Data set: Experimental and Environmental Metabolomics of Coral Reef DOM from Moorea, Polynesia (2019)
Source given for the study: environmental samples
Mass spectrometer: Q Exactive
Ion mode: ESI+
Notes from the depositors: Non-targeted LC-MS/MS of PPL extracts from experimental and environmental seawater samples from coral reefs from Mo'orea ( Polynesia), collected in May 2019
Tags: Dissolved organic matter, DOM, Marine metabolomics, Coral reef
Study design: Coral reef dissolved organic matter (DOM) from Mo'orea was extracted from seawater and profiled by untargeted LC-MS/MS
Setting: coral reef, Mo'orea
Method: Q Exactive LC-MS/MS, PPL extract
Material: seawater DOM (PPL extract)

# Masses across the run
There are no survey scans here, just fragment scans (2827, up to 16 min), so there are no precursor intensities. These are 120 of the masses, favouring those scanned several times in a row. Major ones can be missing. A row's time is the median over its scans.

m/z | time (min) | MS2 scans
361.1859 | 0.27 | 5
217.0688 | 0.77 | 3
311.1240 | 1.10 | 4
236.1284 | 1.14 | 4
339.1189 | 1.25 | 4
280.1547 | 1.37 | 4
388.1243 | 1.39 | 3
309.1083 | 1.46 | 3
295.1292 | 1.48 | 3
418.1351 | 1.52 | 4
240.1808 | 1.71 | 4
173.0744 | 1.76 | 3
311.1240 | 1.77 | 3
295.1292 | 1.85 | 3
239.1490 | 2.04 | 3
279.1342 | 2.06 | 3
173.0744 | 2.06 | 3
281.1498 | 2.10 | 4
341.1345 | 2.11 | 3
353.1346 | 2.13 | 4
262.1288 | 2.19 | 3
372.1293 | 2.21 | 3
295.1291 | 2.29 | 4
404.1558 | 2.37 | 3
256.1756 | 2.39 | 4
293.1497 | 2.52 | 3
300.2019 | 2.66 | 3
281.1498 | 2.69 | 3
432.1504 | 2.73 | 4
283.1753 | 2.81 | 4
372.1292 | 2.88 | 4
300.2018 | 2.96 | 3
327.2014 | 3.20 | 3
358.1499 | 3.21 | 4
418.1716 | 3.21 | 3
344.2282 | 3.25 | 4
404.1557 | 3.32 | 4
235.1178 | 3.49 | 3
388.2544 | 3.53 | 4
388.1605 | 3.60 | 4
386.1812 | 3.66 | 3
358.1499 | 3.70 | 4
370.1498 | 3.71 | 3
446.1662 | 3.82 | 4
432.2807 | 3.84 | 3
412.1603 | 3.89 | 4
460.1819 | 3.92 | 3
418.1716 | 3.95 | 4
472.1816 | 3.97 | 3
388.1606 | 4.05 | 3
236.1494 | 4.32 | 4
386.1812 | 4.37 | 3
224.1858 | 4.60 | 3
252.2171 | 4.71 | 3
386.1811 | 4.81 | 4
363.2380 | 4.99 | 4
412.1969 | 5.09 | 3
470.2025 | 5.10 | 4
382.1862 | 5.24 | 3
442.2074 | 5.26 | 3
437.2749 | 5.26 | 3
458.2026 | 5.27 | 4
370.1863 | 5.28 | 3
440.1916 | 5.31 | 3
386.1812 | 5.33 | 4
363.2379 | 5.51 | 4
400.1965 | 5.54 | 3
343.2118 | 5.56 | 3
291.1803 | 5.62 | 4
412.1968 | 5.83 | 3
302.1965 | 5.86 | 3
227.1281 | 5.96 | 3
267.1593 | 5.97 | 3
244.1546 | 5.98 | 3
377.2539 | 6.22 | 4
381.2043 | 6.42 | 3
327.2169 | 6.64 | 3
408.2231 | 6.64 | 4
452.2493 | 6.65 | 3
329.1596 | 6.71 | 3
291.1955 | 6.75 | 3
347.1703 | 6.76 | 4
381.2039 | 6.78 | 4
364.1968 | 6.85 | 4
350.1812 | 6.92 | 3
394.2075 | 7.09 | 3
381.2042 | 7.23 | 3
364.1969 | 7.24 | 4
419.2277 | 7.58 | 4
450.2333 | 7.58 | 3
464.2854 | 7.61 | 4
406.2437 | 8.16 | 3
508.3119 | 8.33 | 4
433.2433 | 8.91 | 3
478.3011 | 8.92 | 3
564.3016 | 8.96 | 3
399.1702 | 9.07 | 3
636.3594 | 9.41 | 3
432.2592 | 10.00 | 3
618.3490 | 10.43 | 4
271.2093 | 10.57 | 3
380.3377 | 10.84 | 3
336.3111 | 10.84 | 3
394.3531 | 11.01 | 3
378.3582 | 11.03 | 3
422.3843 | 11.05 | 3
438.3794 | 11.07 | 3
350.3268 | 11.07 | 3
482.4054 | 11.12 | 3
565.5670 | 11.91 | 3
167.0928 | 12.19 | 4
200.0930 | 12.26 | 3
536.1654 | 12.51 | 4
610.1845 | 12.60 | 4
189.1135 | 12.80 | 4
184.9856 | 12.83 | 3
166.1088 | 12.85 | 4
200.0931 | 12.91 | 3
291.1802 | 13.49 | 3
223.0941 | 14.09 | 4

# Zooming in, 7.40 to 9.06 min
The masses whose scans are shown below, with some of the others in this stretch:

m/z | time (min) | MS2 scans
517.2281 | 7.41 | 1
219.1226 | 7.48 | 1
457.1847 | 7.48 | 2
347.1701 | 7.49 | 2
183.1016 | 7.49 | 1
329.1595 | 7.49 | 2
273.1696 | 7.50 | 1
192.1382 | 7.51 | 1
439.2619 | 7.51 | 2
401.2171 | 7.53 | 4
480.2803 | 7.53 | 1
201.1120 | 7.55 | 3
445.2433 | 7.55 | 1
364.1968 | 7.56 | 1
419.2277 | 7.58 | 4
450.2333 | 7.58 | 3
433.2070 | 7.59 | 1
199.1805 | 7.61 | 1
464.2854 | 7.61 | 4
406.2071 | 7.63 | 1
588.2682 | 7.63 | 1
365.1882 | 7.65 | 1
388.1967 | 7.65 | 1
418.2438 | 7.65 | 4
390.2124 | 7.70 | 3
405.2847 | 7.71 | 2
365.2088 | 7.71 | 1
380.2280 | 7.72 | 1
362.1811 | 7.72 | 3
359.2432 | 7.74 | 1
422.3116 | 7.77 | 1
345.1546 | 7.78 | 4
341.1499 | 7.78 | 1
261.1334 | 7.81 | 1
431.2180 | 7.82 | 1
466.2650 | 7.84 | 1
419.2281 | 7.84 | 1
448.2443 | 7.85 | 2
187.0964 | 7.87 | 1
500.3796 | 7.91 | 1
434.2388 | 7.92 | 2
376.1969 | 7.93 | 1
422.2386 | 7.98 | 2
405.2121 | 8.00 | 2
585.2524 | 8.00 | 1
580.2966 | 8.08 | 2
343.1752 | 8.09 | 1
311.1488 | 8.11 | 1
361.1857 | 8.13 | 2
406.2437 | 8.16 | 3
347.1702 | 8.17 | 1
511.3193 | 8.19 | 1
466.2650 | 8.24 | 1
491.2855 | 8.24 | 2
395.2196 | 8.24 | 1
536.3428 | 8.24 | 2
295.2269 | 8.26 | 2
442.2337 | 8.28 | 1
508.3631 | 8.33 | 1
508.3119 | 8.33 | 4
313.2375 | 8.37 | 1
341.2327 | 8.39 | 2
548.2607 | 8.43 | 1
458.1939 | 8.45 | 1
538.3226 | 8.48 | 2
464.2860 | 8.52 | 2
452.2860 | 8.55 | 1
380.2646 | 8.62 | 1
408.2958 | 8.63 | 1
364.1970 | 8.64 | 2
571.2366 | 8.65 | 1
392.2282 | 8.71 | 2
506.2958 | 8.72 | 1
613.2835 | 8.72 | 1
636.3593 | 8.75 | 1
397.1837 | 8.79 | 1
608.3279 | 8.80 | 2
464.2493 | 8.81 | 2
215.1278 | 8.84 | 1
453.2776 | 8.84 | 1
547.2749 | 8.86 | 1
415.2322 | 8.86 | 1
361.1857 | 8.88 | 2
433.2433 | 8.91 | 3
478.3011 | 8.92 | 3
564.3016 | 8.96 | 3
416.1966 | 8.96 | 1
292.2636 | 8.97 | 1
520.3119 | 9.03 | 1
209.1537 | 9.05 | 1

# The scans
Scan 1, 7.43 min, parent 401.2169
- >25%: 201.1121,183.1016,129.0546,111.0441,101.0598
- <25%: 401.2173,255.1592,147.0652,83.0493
The ion is C20H33O8+. Likely class: Carboxylic acids and derivatives.
Annotated peaks: m/z 401.2173 precursor; m/z 255.1592 C14H23O4+; m/z 201.1121 C10H17O4+; m/z 183.1016 C10H15O3+; m/z 147.0652 C6H11O4+; m/z 111.0441 C6H7O2+; m/z 101.0598 C5H9O2+; m/z 83.0493 C5H7O+

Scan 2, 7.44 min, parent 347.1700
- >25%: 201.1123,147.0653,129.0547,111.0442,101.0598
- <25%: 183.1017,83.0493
The ion is C16H27O8+.
Annotated peaks: m/z 201.1123 C10H17O4+; m/z 183.1017 C10H15O3+; m/z 147.0653 C6H11O4+; m/z 111.0442 C6H7O2+; m/z 101.0598 C5H9O2+; m/z 83.0493 C5H7O+

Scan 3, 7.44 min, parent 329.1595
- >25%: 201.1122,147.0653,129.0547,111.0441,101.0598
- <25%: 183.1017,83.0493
The ion is C16H25O7+.
Annotated peaks: m/z 201.1122 C10H17O4+; m/z 183.1017 C10H15O3+; m/z 147.0653 C6H11O4+; m/z 111.0441 C6H7O2+; m/z 101.0598 C5H9O2+; m/z 83.0493 C5H7O+

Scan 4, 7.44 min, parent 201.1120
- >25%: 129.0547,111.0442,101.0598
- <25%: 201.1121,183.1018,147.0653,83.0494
The ion is C10H17O4+. Possibly formed in the source.
Annotated peaks: m/z 201.1121 precursor; m/z 183.1018 C10H15O3+; m/z 147.0653 C6H11O4+; m/z 111.0442 C6H7O2+; m/z 101.0598 C5H9O2+; m/z 83.0494 C5H7O+

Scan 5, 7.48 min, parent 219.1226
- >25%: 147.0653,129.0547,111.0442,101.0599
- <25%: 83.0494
C10H19O5+; most likely C10H18O5 as [M+H]+. No structure assigned.
Possible structures for C10H18O5 [M+H]+ (probability): 6-(2-hydroxybutoxy)-6-oxohexanoic acid, CCC(O)COC(=O)CCCCC(=O)O 7%; 6-(3-hydroxybutoxy)-6-oxohexanoic acid, CC(O)CCOC(=O)CCCCC(=O)O 6%; AA-BD linear, O=C(O)CCCCC(=O)OCCCCO 5%; something else 82%
Annotated peaks: m/z 147.0653 C6H11O4+; m/z 111.0442 C6H7O2+; m/z 101.0599 C5H9O2+; m/z 83.0494 C5H7O+

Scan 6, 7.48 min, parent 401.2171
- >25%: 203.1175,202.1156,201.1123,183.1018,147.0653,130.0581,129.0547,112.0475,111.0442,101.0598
The ion is C20H33O8+.
Annotated peaks: m/z 201.1123 C10H17O4+; m/z 183.1018 C10H15O3+; m/z 147.0653 C6H11O4+; m/z 111.0442 C6H7O2+; m/z 101.0598 C5H9O2+

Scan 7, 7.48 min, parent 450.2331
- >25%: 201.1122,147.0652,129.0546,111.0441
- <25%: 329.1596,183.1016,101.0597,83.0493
C20H36NO10+; most likely C20H32O10 as [M+NH4]+. No structure assigned. Likely class: Carboxylic acids and derivatives.
Annotated peaks: m/z 329.1596 C16H25O7+; m/z 201.1122 C10H17O4+; m/z 183.1016 C10H15O3+; m/z 147.0652 C6H11O4+; m/z 111.0441 C6H7O2+; m/z 101.0597 C5H9O2+; m/z 83.0493 C5H7O+

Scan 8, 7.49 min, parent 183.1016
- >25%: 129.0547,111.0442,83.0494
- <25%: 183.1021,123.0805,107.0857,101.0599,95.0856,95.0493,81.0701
The ion is C10H15O3+. Possibly formed in the source.
Annotated peaks: m/z 183.1021 precursor; m/z 123.0805 C8H11O+; m/z 111.0442 C6H7O2+; m/z 107.0857 C8H11+; m/z 101.0599 C5H9O2+; m/z 95.0856 C7H11+; m/z 95.0493 C6H7O+; m/z 83.0494 C5H7O+; m/z 81.0701 C6H9+

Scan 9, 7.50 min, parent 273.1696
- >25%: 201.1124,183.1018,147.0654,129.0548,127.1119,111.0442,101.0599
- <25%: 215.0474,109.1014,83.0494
The ion is C14H25O5+.
Annotated peaks: m/z 201.1124 C10H17O4+; m/z 183.1018 C10H15O3+; m/z 147.0654 C6H11O4+; m/z 127.1119 C8H15O+; m/z 111.0442 C6H7O2+; m/z 109.1014 C8H13+; m/z 101.0599 C5H9O2+; m/z 83.0494 C5H7O+

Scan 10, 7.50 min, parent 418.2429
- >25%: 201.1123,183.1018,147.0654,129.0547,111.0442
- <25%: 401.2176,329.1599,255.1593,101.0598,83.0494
Formula C20H32O8, ion [M+NH4]+. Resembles (AA-BD)2 cylic (O=C1CCCCC(=O)OCCCCOC(=O)CCCCC(=O)OCCCCO1) but not peak for peak; possibly an isomer.
Annotated peaks: m/z 401.2176 C20H33O8+; m/z 255.1593 C14H23O4+; m/z 201.1123 C10H17O4+; m/z 183.1018 C10H15O3+; m/z 147.0654 C6H11O4+; m/z 111.0442 C6H7O2+; m/z 101.0598 C5H9O2+; m/z 83.0494 C5H7O+

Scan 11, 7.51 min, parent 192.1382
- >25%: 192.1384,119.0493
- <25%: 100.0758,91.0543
Best structure, with high confidence: DEET, CCN(CC)C(=O)c1cccc(C)c1 (C12H17NO, [M+H]+). Likely class: Benzene and substituted derivatives.
Possible structures for C12H17NO [M+H]+ (probability): DEET, CCN(CC)C(=O)c1cccc(C)c1 94%; something else 6%
Annotated peaks: m/z 192.1384 precursor; m/z 119.0493 C8H7O+; m/z 100.0758 C5H10NO+; m/z 91.0543 C7H7+

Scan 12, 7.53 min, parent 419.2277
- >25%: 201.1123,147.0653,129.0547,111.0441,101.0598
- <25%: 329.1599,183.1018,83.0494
C20H34O9, [M+H]+: (AA-BD)2 linear or an isomer (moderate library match). O=C(O)CCCCC(=O)OCCCCOC(=O)CCCCC(=O)OCCCCO.
Annotated peaks: m/z 329.1599 C16H25O7+; m/z 201.1123 C10H17O4+; m/z 183.1018 C10H15O3+; m/z 147.0653 C6H11O4+; m/z 111.0441 C6H7O2+; m/z 101.0598 C5H9O2+; m/z 83.0494 C5H7O+

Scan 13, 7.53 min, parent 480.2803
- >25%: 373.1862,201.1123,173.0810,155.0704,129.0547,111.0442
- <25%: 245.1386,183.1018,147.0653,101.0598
C22H42NO10+; most likely C22H38O10 as [M+NH4]+. No structure assigned.
Annotated peaks: m/z 245.1386 C12H21O5+; m/z 201.1123 C10H17O4+; m/z 183.1018 C10H15O3+; m/z 173.0810 C8H13O4+; m/z 155.0704 C8H11O3+; m/z 147.0653 C6H11O4+; m/z 111.0442 C6H7O2+; m/z 101.0598 C5H9O2+

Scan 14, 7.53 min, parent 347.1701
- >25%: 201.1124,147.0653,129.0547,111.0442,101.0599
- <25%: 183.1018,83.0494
The ion is C16H27O8+.
Annotated peaks: m/z 201.1124 C10H17O4+; m/z 183.1018 C10H15O3+; m/z 147.0653 C6H11O4+; m/z 111.0442 C6H7O2+; m/z 101.0599 C5H9O2+; m/z 83.0494 C5H7O+

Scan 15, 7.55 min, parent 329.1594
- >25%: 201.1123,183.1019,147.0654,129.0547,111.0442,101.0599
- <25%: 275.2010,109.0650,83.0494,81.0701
The ion is C16H25O7+.
Possible structures for C16H26O8 [M+H-H2O]+ (probability): 6-[4-(5-carboxypentanoyloxy)butoxy]-6-oxohexanoic acid, O=C(O)CCCCC(=O)OCCCCOC(=O)CCCCC(=O)O 16%; 6-[3-(5-carboxypentanoyloxy)butoxy]-6-oxohexanoic acid, CC(CCOC(=O)CCCCC(=O)O)OC(=O)CCCCC(=O)O 12%; CC(COC(=O)CCCCC(=O)O)COC(=O)CCCCC(=O)O 12%; something else 60%
Annotated peaks: m/z 201.1123 C10H17O4+; m/z 183.1019 C10H15O3+; m/z 147.0654 C6H11O4+; m/z 111.0442 C6H7O2+; m/z 109.0650 C7H9O+; m/z 101.0599 C5H9O2+; m/z 83.0494 C5H7O+

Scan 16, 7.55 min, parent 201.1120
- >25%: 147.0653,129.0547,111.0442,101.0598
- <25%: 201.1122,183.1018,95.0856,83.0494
The ion is C10H17O4+. Possibly formed in the source.
Annotated peaks: m/z 201.1122 precursor; m/z 183.1018 C10H15O3+; m/z 147.0653 C6H11O4+; m/z 111.0442 C6H7O2+; m/z 101.0598 C5H9O2+; m/z 95.0856 C7H11+; m/z 83.0494 C5H7O+

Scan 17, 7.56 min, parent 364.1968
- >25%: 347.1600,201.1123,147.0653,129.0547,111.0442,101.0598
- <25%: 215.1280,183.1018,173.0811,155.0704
C16H30NO8+; most likely C16H26O8 as [M+NH4]+. No structure assigned.
Annotated peaks: m/z 215.1280 C11H19O4+; m/z 201.1123 C10H17O4+; m/z 183.1018 C10H15O3+; m/z 173.0811 C8H13O4+; m/z 155.0704 C8H11O3+; m/z 147.0653 C6H11O4+; m/z 111.0442 C6H7O2+; m/z 101.0598 C5H9O2+

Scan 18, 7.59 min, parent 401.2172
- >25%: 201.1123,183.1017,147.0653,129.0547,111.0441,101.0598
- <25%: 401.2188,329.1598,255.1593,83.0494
The ion is C20H33O8+. Likely class: Carboxylic acids and derivatives.
Annotated peaks: m/z 401.2188 precursor; m/z 255.1593 C14H23O4+; m/z 201.1123 C10H17O4+; m/z 183.1017 C10H15O3+; m/z 147.0653 C6H11O4+; m/z 111.0441 C6H7O2+; m/z 101.0598 C5H9O2+; m/z 83.0494 C5H7O+

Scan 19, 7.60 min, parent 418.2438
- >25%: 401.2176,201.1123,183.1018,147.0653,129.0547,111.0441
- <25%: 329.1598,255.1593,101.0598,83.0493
C20H32O8, [M+NH4]+: (AA-BD)2 cylic or an isomer (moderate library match). O=C1CCCCC(=O)OCCCCOC(=O)CCCCC(=O)OCCCCO1.
Annotated peaks: m/z 401.2176 C20H33O8+; m/z 255.1593 C14H23O4+; m/z 201.1123 C10H17O4+; m/z 183.1018 C10H15O3+; m/z 147.0653 C6H11O4+; m/z 111.0441 C6H7O2+; m/z 101.0598 C5H9O2+; m/z 83.0493 C5H7O+

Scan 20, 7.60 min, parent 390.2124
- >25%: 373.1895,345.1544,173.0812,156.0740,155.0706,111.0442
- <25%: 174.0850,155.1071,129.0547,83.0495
C18H32NO8+; most likely C18H28O8 as [M+NH4]+. No structure assigned.
Annotated peaks: m/z 345.1544 C16H25O8+; m/z 173.0812 C8H13O4+; m/z 155.1071 C9H15O2+; m/z 155.0706 C8H11O3+; m/z 111.0442 C6H7O2+; m/z 83.0495 C5H7O+

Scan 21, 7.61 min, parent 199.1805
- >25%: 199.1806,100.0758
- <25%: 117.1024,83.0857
C11H23N2O+; most likely C11H22N2O as [M+H]+. No structure assigned.
Possible structures for C11H22N2O [M+H]+ (probability): O=CNCCCCNC1CCCCC1 (in silico) 7%; 5-(cyclohexylamino)pentanamide, NC(=O)CCCCNC1CCCCC1 4%; N-[3-(cyclohexylamino)propyl]acetamide, CC(=O)NCCCNC1CCCCC1 (in silico) 4%; something else 85%
Annotated peaks: m/z 199.1806 precursor; m/z 117.1024 C5H13N2O+; m/z 100.0758 C5H10NO+; m/z 83.0857 C6H11+

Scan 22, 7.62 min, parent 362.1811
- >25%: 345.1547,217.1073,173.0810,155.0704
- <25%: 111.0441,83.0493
C16H28NO8+; most likely C16H24O8 as [M+NH4]+. No structure assigned. Likely class: Carboxylic acids and derivatives.
Possible structures for C16H24O8 [M+NH4]+ (probability): 1,4,11,14-tetraoxacycloicosane-5,10,15,20-tetrone, O=C1CCCCC(=O)OCCOC(=O)CCCCC(=O)OCCO1 44%; 1,6,11,16-tetraoxacycloicosane-2,5,12,15-tetrone, O=C1CCC(=O)OCCCCOC(=O)CCC(=O)OCCCCO1 3%; something else 53%
Annotated peaks: m/z 345.1547 C16H25O8+; m/z 217.1073 C10H17O5+; m/z 173.0810 C8H13O4+; m/z 155.0704 C8H11O3+; m/z 111.0441 C6H7O2+; m/z 83.0493 C5H7O+

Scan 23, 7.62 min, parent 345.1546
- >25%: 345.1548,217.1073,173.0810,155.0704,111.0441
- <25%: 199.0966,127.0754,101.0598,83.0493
The ion is C16H25O8+.
Annotated peaks: m/z 345.1548 precursor; m/z 217.1073 C10H17O5+; m/z 173.0810 C8H13O4+; m/z 155.0704 C8H11O3+; m/z 127.0754 C7H11O2+; m/z 111.0441 C6H7O2+; m/z 101.0598 C5H9O2+; m/z 83.0493 C5H7O+

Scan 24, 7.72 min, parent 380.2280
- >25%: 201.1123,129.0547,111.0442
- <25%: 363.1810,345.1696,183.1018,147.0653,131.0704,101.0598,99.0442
C17H34NO8+; most likely C17H30O8 as [M+NH4]+. No structure assigned.
Annotated peaks: m/z 201.1123 C10H17O4+; m/z 183.1018 C10H15O3+; m/z 147.0653 C6H11O4+; m/z 131.0704 C6H11O3+; m/z 111.0442 C6H7O2+; m/z 101.0598 C5H9O2+; m/z 99.0442 C5H7O2+

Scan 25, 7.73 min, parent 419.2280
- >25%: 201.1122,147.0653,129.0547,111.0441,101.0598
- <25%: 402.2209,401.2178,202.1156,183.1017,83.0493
[M+H]+ of C20H34O9. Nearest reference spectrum (AA-BD)2 linear, O=C(O)CCCCC(=O)OCCCCOC(=O)CCCCC(=O)OCCCCO; the fit is partial, so an isomer is as likely.
Annotated peaks: m/z 401.2178 C20H33O8+; m/z 201.1122 C10H17O4+; m/z 183.1017 C10H15O3+; m/z 147.0653 C6H11O4+; m/z 111.0441 C6H7O2+; m/z 101.0598 C5H9O2+; m/z 83.0493 C5H7O+

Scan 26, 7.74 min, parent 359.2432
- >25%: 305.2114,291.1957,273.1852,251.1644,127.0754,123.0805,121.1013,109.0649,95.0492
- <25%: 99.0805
C19H35O6+; most likely C19H34O6 as [M+H]+. No structure assigned. Likely class: Fatty Acyls.
Annotated peaks: m/z 305.2114 C19H29O3+; m/z 291.1957 C18H27O3+; m/z 273.1852 C18H25O2+; m/z 127.0754 C7H11O2+; m/z 123.0805 C8H11O+; m/z 121.1013 C9H13+; m/z 109.0649 C7H9O+; m/z 99.0805 C6H11O+; m/z 95.0492 C6H7O+

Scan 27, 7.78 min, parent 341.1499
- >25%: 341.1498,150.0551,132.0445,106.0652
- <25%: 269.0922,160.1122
C19H21N2O4+; most likely C19H20N2O4 as [M+H]+. No structure assigned. Likely class: Benzene and substituted derivatives.
Annotated peaks: m/z 341.1498 precursor; m/z 160.1122 C11H14N+; m/z 150.0551 C8H8NO2+; m/z 132.0445 C8H6NO+; m/z 106.0652 C7H8N+

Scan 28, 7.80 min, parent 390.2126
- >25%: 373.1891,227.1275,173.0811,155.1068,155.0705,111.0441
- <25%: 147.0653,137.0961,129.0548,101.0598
C18H32NO8+; most likely C18H28O8 as [M+NH4]+. No structure assigned.
Annotated peaks: m/z 227.1275 C12H19O4+; m/z 173.0811 C8H13O4+; m/z 155.1068 C9H15O2+; m/z 155.0705 C8H11O3+; m/z 147.0653 C6H11O4+; m/z 137.0961 C9H13O+; m/z 111.0441 C6H7O2+; m/z 101.0598 C5H9O2+

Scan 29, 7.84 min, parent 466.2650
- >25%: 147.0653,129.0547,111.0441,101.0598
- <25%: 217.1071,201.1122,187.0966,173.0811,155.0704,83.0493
C21H40NO10+; most likely C21H36O10 as [M+NH4]+. No structure assigned.
Annotated peaks: m/z 217.1071 C10H17O5+; m/z 201.1122 C10H17O4+; m/z 187.0966 C9H15O4+; m/z 173.0811 C8H13O4+; m/z 155.0704 C8H11O3+; m/z 147.0653 C6H11O4+; m/z 111.0441 C6H7O2+; m/z 101.0598 C5H9O2+; m/z 83.0493 C5H7O+

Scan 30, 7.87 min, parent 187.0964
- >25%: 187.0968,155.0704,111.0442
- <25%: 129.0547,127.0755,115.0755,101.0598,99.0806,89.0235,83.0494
C9H15O4+; most likely C9H14O4 as [M+H]+. No structure assigned.
Annotated peaks: m/z 187.0968 precursor; m/z 155.0704 C8H11O3+; m/z 127.0755 C7H11O2+; m/z 115.0755 C6H11O2+; m/z 111.0442 C6H7O2+; m/z 101.0598 C5H9O2+; m/z 99.0806 C6H11O+; m/z 89.0235 C3H5O3+; m/z 83.0494 C5H7O+

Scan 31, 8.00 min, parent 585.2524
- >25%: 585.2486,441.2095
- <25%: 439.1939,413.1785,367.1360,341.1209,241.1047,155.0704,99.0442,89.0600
Neutral losses: C6H10O4 to 439.1939. Fragments with one fitting formula: 155.0704 C8H11O3+, 99.0442 C5H7O2+, 89.0600 C4H9O2+. Commonly read as 89.0600 (polyethylene glycol unit), though other structures fit.

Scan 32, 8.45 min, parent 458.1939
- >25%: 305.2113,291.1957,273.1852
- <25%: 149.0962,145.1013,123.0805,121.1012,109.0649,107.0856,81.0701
Formula candidates: C21H33NO8P+ 0.81. If C21H33NO8P+: assigned ions: 305.2113 C19H29O3+, 291.1957 C18H27O3+, 273.1852 C18H25O2+, 149.0962 C10H13O+, 145.1013 C11H13+, 123.0805 C8H11O+, 121.1012 C9H13+, 109.0649 C7H9O+, 107.0856 C8H11+, 81.0701 C6H9+.

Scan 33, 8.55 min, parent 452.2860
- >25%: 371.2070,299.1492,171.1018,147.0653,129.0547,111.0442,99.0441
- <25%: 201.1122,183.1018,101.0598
C21H42NO9+; most likely C21H38O9 as [M+NH4]+. No structure assigned.
Annotated peaks: m/z 371.2070 C19H31O7+; m/z 201.1122 C10H17O4+; m/z 183.1018 C10H15O3+; m/z 171.1018 C9H15O3+; m/z 147.0653 C6H11O4+; m/z 111.0442 C6H7O2+; m/z 101.0598 C5H9O2+; m/z 99.0441 C5H7O2+

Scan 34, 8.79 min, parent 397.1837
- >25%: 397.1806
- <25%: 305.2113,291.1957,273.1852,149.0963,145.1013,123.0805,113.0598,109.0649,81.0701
Fragments with one fitting formula: 149.0963 C10H13O+, 145.1013 C11H13+, 123.0805 C8H11O+, 113.0598 C6H9O2+, 109.0649 C7H9O+, 81.0701 C6H9+. Formula candidates: C24H29O3S+ 0.39.

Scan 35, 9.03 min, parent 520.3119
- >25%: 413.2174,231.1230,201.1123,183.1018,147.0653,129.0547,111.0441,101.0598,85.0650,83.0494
C25H46NO10+; most likely C25H42O10 as [M+NH4]+. No structure assigned.
Annotated peaks: m/z 231.1230 C11H19O5+; m/z 201.1123 C10H17O4+; m/z 183.1018 C10H15O3+; m/z 147.0653 C6H11O4+; m/z 111.0441 C6H7O2+; m/z 101.0598 C5H9O2+; m/z 85.0650 C5H9O+; m/z 83.0494 C5H7O+

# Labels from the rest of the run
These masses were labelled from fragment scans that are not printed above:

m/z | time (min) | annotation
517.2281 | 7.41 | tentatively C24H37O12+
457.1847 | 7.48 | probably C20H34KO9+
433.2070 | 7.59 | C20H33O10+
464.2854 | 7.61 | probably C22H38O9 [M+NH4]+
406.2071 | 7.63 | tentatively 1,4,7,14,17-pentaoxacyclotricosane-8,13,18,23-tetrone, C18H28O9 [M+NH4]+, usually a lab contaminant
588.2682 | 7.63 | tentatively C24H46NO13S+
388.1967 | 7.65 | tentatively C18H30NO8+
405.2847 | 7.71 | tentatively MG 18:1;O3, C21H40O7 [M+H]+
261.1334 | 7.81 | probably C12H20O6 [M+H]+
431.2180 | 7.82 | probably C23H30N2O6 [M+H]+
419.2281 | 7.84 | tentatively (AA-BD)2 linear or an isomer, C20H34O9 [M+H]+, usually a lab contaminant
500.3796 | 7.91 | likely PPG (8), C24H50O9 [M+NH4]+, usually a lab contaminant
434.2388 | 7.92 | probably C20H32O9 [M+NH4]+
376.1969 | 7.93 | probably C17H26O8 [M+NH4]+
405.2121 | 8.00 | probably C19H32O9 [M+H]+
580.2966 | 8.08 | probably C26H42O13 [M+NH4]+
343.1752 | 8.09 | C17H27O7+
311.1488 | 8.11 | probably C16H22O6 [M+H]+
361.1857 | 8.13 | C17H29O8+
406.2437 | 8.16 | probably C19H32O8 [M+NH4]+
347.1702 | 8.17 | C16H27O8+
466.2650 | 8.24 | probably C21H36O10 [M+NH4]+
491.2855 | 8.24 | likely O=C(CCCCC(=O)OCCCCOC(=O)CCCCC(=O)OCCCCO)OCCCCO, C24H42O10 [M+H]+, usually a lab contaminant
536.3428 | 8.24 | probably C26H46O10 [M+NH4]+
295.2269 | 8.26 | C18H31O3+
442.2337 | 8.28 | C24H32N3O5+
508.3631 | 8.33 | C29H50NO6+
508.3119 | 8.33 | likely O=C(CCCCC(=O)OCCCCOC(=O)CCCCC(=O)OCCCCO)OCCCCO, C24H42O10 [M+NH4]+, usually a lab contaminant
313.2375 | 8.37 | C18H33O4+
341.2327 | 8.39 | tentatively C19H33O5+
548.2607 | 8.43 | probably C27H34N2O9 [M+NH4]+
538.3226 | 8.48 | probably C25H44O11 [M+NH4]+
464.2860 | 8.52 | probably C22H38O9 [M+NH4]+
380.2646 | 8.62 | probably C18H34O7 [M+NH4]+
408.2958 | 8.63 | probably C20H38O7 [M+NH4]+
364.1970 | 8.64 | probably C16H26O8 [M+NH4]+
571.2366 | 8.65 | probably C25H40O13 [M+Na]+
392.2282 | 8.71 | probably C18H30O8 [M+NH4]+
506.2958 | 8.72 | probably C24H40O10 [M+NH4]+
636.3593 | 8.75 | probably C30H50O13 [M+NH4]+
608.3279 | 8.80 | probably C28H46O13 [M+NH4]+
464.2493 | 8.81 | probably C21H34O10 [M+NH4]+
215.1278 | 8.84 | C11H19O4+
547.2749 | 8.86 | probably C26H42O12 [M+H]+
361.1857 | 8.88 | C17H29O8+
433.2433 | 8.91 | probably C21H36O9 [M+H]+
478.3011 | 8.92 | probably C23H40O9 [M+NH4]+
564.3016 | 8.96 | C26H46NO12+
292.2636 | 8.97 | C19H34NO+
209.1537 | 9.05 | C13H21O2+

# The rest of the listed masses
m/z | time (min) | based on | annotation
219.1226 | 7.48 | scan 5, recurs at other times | probably C10H18O5 [M+H]+ (perhaps background, or a peak's tail)
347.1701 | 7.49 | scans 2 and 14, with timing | probably [M+H]+ of the molecule that gives 364.1968 (C16H26O8)
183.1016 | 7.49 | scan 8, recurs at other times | C10H15O3+ (perhaps background, or a peak's tail)
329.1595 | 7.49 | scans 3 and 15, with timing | probably [M+H-H2O]+ of the molecule that gives 364.1968 (C16H26O8)
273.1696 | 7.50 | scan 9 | C14H25O5+
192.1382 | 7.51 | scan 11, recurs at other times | DEET, C12H17NO [M+H]+ (perhaps background, or a peak's tail)
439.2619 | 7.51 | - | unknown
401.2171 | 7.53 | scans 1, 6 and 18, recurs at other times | C20H33O8+ (perhaps background, or a peak's tail)
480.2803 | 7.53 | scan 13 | probably C22H38O10 [M+NH4]+
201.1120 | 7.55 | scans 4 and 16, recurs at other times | C10H17O4+ (perhaps background, or a peak's tail)
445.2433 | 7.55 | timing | probably [M+H-H2O]+ of the molecule that gives 480.2803 (C22H38O10)
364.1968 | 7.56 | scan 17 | probably C16H26O8 [M+NH4]+
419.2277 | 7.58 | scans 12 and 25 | tentatively (AA-BD)2 linear or an isomer, C20H34O9 [M+H]+, usually a lab contaminant
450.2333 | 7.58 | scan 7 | probably C20H32O10 [M+NH4]+
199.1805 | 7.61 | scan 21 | probably C11H22N2O [M+H]+
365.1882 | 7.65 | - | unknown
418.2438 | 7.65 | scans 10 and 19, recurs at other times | tentatively (AA-BD)2 cylic or an isomer, C20H32O8 [M+NH4]+, usually a lab contaminant (perhaps background, or a peak's tail)
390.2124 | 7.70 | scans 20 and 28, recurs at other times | probably C18H28O8 [M+NH4]+ (perhaps background, or a peak's tail)
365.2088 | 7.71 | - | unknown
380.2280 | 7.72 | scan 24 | probably C17H30O8 [M+NH4]+
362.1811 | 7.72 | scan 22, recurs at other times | probably C16H24O8 [M+NH4]+ (perhaps background, or a peak's tail)
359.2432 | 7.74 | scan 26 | probably C19H34O6 [M+H]+
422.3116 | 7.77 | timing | probably [M+NH4]+ of the molecule that gives 405.2847 (tentatively MG 18:1;O3)
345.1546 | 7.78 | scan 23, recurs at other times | C16H25O8+ (perhaps background, or a peak's tail)
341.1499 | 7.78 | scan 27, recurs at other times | probably C19H20N2O4 [M+H]+ (perhaps background, or a peak's tail)
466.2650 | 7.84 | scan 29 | probably C21H36O10 [M+NH4]+
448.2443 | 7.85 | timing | probably [M+NH4]+ of the molecule that gives 431.2180 (C23H30N2O6)
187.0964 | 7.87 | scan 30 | probably C9H14O4 [M+H]+
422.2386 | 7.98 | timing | probably [M+NH4]+ of the molecule that gives 405.2121 (C19H32O9)
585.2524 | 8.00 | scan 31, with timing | probably [M+Na]+ of the molecule that gives 580.2966 (C26H42O13)
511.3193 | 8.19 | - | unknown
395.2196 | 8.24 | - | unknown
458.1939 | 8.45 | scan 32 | unknown
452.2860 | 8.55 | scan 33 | probably C21H38O9 [M+NH4]+
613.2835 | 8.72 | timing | probably [M+Na]+ of the molecule that gives 608.3279 (C28H46O13)
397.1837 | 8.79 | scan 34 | unknown
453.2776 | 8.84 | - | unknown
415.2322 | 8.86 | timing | probably [M+H-H2O]+ of the molecule that gives 433.2433 (C21H36O9)
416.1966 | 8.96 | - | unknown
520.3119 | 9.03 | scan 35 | probably C25H42O10 [M+NH4]+

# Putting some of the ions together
- At 7.53 min, 2 masses probably come from one molecule, C22H38O10: 480.2803 [M+NH4]+ and 445.2433 [M+H-H2O]+.
- At 7.56 min, 3 masses probably come from one molecule, C16H26O8: 364.1968 [M+NH4]+, 347.1701 [M+H]+ and 329.1595 [M+H-H2O]+.
- At 7.71 min, 2 masses probably come from one molecule, tentatively MG 18:1;O3 (C21H40O7): 405.2847 [M+H]+ and 422.3116 [M+NH4]+.
- At 7.82 min, 2 masses probably come from one molecule, C23H30N2O6: 431.2180 [M+H]+ and 448.2443 [M+NH4]+.
- At 8.00 min, 2 masses probably come from one molecule, C19H32O9: 405.2121 [M+H]+ and 422.2386 [M+NH4]+.
- At 8.08 min, 2 masses probably come from one molecule, C26H42O13: 580.2966 [M+NH4]+ and 585.2524 [M+Na]+.
- At 8.80 min, 2 masses probably come from one molecule, C28H46O13: 608.3279 [M+NH4]+ and 613.2835 [M+Na]+.
- At 8.91 min, 2 masses probably come from one molecule, C21H36O9: 433.2433 [M+H]+ and 415.2322 [M+H-H2O]+.